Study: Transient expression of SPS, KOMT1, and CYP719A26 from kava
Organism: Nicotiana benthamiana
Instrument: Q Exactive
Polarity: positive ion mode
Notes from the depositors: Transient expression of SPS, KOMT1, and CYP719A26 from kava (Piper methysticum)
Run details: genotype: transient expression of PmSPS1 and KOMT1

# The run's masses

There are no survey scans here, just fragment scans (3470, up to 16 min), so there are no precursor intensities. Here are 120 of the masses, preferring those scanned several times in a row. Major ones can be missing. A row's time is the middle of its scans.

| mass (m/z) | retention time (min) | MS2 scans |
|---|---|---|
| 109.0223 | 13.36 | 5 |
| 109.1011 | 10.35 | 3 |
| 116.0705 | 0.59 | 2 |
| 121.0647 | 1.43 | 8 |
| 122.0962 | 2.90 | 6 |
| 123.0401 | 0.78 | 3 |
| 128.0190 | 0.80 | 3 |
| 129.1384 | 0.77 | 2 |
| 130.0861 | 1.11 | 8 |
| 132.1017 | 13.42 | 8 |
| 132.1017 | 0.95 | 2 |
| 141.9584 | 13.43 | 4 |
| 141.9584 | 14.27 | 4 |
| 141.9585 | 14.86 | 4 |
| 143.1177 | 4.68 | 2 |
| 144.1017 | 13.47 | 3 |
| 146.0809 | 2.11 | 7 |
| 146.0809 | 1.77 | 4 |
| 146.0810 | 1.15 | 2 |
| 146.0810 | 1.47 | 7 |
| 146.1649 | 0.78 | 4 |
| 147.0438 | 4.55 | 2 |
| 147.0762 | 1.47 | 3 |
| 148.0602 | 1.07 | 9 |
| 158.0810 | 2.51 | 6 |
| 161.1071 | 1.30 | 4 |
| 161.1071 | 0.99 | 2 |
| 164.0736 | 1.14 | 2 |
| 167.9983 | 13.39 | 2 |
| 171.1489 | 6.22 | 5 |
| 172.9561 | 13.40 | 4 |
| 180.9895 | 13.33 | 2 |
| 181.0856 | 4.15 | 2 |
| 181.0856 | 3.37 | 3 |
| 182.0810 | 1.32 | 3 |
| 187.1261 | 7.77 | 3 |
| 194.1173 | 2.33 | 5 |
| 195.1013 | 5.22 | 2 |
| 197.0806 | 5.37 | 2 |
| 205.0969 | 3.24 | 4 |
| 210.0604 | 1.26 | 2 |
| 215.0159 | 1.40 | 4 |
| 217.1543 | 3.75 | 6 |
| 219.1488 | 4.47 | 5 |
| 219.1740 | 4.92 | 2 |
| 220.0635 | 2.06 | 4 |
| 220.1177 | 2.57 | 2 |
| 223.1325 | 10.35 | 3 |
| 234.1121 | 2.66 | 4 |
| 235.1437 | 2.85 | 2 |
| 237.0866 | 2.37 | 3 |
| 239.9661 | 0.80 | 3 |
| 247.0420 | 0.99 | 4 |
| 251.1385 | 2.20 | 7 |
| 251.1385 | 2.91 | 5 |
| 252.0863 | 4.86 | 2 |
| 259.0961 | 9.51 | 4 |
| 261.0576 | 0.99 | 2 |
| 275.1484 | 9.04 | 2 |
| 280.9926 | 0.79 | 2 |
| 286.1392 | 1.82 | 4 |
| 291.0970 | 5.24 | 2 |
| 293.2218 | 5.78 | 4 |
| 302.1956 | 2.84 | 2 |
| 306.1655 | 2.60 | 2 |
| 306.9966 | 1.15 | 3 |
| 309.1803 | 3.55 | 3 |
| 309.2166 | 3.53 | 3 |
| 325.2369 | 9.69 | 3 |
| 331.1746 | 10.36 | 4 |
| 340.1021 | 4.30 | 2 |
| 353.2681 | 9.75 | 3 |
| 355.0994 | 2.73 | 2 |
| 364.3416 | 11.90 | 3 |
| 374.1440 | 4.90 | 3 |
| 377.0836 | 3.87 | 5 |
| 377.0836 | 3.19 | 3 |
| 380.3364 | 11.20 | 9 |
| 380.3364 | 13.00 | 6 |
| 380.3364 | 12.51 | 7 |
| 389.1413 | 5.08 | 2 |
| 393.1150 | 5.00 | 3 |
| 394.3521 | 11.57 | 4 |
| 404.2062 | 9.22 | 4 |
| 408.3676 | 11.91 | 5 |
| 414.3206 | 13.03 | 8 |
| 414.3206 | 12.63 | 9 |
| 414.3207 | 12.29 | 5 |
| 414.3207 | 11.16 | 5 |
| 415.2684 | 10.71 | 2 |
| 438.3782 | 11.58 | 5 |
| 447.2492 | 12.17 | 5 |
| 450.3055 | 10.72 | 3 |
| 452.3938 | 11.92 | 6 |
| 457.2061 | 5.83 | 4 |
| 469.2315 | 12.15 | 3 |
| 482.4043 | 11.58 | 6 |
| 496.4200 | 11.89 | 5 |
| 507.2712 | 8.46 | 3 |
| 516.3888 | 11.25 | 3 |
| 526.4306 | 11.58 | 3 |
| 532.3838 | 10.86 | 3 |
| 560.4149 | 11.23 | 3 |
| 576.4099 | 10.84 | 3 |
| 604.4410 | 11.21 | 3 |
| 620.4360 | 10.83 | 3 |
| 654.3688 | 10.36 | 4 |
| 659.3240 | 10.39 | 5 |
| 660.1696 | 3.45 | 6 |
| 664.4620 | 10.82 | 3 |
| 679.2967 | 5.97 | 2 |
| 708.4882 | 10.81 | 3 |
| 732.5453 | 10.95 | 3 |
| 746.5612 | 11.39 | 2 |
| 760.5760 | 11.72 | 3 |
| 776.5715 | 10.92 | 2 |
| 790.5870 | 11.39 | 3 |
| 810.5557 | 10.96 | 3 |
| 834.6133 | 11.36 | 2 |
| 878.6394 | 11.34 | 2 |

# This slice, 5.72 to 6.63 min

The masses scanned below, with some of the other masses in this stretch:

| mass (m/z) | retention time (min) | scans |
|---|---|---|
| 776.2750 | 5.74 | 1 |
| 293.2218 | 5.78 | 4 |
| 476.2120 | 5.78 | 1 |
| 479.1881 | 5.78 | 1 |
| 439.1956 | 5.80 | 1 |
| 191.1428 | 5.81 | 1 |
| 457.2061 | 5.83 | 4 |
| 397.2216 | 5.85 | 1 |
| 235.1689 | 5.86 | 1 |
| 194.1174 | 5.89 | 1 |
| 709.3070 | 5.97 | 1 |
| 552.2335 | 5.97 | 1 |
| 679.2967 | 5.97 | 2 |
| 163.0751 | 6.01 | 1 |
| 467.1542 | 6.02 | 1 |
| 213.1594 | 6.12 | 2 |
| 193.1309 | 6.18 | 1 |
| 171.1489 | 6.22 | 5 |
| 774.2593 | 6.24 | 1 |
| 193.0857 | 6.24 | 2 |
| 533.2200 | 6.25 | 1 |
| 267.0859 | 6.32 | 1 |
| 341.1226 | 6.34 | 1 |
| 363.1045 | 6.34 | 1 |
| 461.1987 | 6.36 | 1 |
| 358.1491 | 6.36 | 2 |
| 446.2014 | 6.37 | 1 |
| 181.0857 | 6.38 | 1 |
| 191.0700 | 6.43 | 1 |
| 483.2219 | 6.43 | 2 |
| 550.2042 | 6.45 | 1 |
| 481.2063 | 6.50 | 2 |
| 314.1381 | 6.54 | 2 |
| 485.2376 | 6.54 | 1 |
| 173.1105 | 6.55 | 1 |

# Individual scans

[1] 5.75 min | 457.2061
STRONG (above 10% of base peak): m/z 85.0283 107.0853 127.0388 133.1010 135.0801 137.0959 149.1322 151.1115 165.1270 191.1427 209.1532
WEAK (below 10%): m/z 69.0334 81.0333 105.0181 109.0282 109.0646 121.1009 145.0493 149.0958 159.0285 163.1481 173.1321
The ion is C22H33O10+. Estimated probability 1.00. Likely class: Fatty Acyls.

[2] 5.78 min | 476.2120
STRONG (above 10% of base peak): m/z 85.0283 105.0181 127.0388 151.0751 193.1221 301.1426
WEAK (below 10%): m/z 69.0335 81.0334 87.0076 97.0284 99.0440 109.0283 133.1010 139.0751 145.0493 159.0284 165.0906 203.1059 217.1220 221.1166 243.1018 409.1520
Likely formula C21H30O11 ([M+NH4]+, ion C21H34NO11+). Estimated probability 1.00. Likely class: Organooxygen compounds.

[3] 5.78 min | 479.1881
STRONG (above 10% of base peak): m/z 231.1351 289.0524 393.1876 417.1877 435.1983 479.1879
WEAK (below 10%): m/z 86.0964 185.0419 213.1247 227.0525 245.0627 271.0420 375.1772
Likely formula C22H32O10 ([M+Na]+, ion C22H32NaO10+). Estimated probability 0.97.
Ranked candidates for C22H32O10 [M+Na]+: CC1=CC(=O)CC(C)(C)C1C=CC(C)OC1OC(COC(=O)CC(=O)O)C(O)C(O)C1O (in silico) (0.16); other (0.84)

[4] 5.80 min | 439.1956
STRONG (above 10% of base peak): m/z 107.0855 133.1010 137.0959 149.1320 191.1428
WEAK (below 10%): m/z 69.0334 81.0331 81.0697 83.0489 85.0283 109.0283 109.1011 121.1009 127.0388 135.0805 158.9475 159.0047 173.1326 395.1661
The ion is C22H31O9+. Estimated probability 0.94.

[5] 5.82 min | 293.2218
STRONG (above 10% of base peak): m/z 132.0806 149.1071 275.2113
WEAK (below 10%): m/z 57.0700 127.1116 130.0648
Likely formula C17H28N2O2 ([M+H]+, ion C17H29N2O2+). Estimated probability 0.98. Likely class: Pyridines and derivatives.
Ranked candidates for C17H28N2O2 [M+H]+: CCCCCCCC(=O)NCCCC(O)c1cccnc1 (in silico) (0.20); other (0.80)

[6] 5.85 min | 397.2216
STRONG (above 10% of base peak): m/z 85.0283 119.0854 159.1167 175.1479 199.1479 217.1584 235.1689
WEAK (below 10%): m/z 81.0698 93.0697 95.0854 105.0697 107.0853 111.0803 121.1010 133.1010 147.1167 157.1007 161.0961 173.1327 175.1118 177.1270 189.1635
Likely formula C21H32O7 ([M+H]+, ion C21H33O7+). Estimated probability 0.98.

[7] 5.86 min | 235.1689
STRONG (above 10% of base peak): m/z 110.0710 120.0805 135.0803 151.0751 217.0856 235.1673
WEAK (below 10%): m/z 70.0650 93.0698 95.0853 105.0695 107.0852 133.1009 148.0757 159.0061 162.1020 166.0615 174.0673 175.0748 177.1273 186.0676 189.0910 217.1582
By mass alone: 151.0751 C9H11O2+, 135.0803 C9H11O+.

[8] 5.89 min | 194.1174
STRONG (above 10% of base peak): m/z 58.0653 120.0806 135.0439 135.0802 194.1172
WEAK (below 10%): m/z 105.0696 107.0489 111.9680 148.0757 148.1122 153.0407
The ion is C11H16NO2+. Estimated probability 0.99.

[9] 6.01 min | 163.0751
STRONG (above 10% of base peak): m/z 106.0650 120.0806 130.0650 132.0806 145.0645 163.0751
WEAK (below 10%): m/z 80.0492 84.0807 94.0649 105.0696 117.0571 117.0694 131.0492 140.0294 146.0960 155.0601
Losses from the precursor: H2O to 145.0645. By mass alone: 117.0694 C9H9+, 106.0650 C7H8N+, 105.0696 C8H9+, 84.0807 C5H10N+.

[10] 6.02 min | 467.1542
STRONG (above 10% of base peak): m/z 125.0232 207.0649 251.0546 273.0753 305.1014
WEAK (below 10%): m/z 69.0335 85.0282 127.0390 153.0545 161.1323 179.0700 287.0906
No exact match. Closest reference: aloenin, COc1cc(-c2c(C)cc(O)cc2OC2OC(CO)C(O)C(O)C2O)oc(=O)c1 ([M+H]+ 411.1286), shifted by +56.0262 (+C3H4O). Formula C22H26O11, [M+H]+. The scaffold is a hypothesis.

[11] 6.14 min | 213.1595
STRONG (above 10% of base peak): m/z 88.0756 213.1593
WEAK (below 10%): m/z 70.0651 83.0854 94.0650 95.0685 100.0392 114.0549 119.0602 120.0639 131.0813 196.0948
Likely formula C11H20N2O2 ([M+H]+, ion C11H21N2O2+). Estimated probability 0.95. Likely class: Oxazinanes.
Ranked candidates for C11H20N2O2 [M+H]+: N-cyclohexylmorpholine-4-carboxamide, O=C(NC1CCCCC1)N1CCOCC1 (0.43); other (0.57)

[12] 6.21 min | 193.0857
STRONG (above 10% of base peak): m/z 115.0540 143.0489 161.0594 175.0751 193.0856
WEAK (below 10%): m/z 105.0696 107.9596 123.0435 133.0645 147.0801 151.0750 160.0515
The ion is C11H13O3+. Estimated probability 1.00. Likely class: Cinnamic acids and derivatives.

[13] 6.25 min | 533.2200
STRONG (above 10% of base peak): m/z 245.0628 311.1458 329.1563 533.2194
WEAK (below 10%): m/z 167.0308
Likely formula C22H38O13 ([M+Na]+, ion C22H38NaO13+). Estimated probability 0.99.

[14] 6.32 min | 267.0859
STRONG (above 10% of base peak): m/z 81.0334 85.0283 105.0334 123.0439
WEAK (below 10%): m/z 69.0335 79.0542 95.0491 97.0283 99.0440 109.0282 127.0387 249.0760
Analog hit: 4,6-O-Benzylidene-D-glucopyranose | OC1OC2COC(c3ccccc3)OC2C(O)C1O | [M+H]+ | delta -2.0157 | -H2. So [M+H]+ of C13H14O6. Treat the relationship as a lead only.

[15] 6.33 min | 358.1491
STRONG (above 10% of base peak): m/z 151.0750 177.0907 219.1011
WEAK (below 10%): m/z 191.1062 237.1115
Likely formula C16H20O8 ([M+NH4]+, ion C16H24NO8+). Estimated probability 0.78.

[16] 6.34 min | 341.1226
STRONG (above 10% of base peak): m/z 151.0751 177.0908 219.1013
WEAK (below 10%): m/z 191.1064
Elutes with scan 15, and together they fit one molecule, C16H20O8, as [M+NH4]+ there and [M+H]+ here. The ion is then C16H21O8+.

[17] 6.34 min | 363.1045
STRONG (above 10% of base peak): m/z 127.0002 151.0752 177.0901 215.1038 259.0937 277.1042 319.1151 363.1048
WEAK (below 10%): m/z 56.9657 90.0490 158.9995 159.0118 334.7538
Comes out with scan 15, and the two masses fit one molecule, C16H20O8, as [M+NH4]+ there and [M+Na]+ here. That would make the ion C16H20NaO8+.
Ranked candidates for C16H20O8 [M+Na]+: COc1ccc(CCC(CC(=O)O)OC(=O)CC(=O)O)cc1OC (in silico) (0.14); other (0.86)

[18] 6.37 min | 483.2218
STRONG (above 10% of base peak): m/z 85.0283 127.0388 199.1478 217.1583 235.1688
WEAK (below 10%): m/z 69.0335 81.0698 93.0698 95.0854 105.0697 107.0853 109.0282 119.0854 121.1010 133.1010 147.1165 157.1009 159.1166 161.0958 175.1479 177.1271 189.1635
The ion is C24H35O10+. Estimated probability 0.97. Likely class: Prenol lipids.

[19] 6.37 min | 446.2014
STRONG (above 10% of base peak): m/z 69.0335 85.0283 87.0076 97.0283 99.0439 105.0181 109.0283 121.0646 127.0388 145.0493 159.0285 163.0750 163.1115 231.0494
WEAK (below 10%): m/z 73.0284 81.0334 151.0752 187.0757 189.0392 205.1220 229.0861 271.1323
Level 3: related to the [M+NH4]+ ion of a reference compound, Cc1cc(OC2OC(COC(=O)CC(=O)O)C(O)C(O)C2O)c(C(C)C)cc1O, with +CH2 (+14.0157 Da). Likely C20H28O10, observed as [M+NH4]+. Suggests one more CH2 (methylated form or homolog). The formula is firmer than the structure.

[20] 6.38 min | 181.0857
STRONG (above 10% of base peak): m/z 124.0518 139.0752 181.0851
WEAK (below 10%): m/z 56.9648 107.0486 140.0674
Likely formula C10H12O3 ([M+H]+, ion C10H13O3+). Estimated probability 1.00. Likely class: Organooxygen compounds.
Ranked candidates for C10H12O3 [M+H]+: COc1ccc(C(C)=O)cc1OC (0.49); 1-(4-hydroxy-5-methoxy-2-methylphenyl)ethanone, COc1cc(C(C)=O)c(C)cc1O (0.10); 1-(5-hydroxy-4-methoxy-2-methylphenyl)ethanone, COc1cc(C)c(C(C)=O)cc1O (0.05); 1-(4-hydroxy-3-methoxy-5-methylphenyl)ethanone, COc1cc(C(C)=O)cc(C)c1O (0.05); 1-(3-hydroxy-4-methoxy-5-methylphenyl)ethan-1-one, COc1c(C)cc(C(C)=O)cc1O (0.04); other (0.27)

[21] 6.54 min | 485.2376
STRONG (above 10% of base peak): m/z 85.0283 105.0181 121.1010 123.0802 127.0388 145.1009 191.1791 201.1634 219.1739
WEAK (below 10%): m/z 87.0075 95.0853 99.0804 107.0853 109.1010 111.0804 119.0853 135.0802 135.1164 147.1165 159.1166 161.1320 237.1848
The ion is C24H37O10+. Estimated probability 0.99.

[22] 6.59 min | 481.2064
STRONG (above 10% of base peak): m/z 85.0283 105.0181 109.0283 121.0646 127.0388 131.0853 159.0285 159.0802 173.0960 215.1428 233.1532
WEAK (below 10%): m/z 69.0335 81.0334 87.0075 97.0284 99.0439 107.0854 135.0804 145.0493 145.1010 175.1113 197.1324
The ion is C24H33O10+. Estimated probability 0.99. Likely class: Prenol lipids.

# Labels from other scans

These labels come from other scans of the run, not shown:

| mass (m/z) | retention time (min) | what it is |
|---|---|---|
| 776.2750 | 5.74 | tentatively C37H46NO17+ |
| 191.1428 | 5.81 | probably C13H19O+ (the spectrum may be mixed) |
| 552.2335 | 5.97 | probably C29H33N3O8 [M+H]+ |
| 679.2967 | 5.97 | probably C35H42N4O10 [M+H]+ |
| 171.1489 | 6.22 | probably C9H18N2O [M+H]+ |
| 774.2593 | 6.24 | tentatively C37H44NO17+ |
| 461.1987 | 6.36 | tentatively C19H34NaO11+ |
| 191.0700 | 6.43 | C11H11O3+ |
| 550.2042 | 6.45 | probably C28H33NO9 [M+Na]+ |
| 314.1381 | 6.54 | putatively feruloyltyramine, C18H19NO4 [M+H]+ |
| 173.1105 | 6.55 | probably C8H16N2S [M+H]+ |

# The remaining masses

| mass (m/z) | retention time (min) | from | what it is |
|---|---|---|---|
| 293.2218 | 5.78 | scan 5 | probably C17H28N2O2 [M+H]+ |
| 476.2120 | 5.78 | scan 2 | probably C21H30O11 [M+NH4]+ |
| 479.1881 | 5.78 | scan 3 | probably C22H32O10 [M+Na]+ |
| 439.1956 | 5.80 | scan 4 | C22H31O9+ |
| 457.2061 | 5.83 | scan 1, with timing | probably [M+H]+ of the molecule that gives 479.1881 (C22H32O10) |
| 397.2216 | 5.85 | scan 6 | probably C21H32O7 [M+H]+ |
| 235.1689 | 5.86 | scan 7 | no label |
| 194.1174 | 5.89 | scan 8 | C11H16NO2+ |
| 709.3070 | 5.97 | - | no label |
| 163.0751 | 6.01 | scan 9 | no label |
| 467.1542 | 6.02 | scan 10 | probably C22H26O11 [M+H]+ |
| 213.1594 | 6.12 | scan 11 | probably C11H20N2O2 [M+H]+ |
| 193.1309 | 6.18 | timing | probably [M+Na]+ of the molecule that gives 171.1489 (C9H18N2O) |
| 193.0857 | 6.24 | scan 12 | C11H13O3+ |
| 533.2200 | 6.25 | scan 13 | probably C22H38O13 [M+Na]+ |
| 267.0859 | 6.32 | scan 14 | probably C13H14O6 [M+H]+ |
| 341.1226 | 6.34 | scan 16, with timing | probably [M+H]+ of the molecule that gives 358.1491 (C16H20O8) |
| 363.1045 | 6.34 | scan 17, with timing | probably [M+Na]+ of the molecule that gives 358.1491 (C16H20O8) |
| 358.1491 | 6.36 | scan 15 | probably C16H20O8 [M+NH4]+ |
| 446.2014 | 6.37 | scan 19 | probably C20H28O10 [M+NH4]+ |
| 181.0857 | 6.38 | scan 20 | probably C10H12O3 [M+H]+ |
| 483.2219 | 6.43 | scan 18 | C24H35O10+ |
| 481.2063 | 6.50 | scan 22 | C24H33O10+ |
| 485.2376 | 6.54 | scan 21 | C24H37O10+ |

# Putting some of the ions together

- At 5.78 min, 2 masses probably come from one molecule, C22H32O10: 479.1881 [M+Na]+ and 457.2061 [M+H]+.
- At 6.22 min, 2 masses probably come from one molecule, C9H18N2O: 171.1489 [M+H]+ and 193.1309 [M+Na]+.
- At 6.36 min, 3 masses probably come from one molecule, C16H20O8: 358.1491 [M+NH4]+, 341.1226 [M+H]+ and 363.1045 [M+Na]+.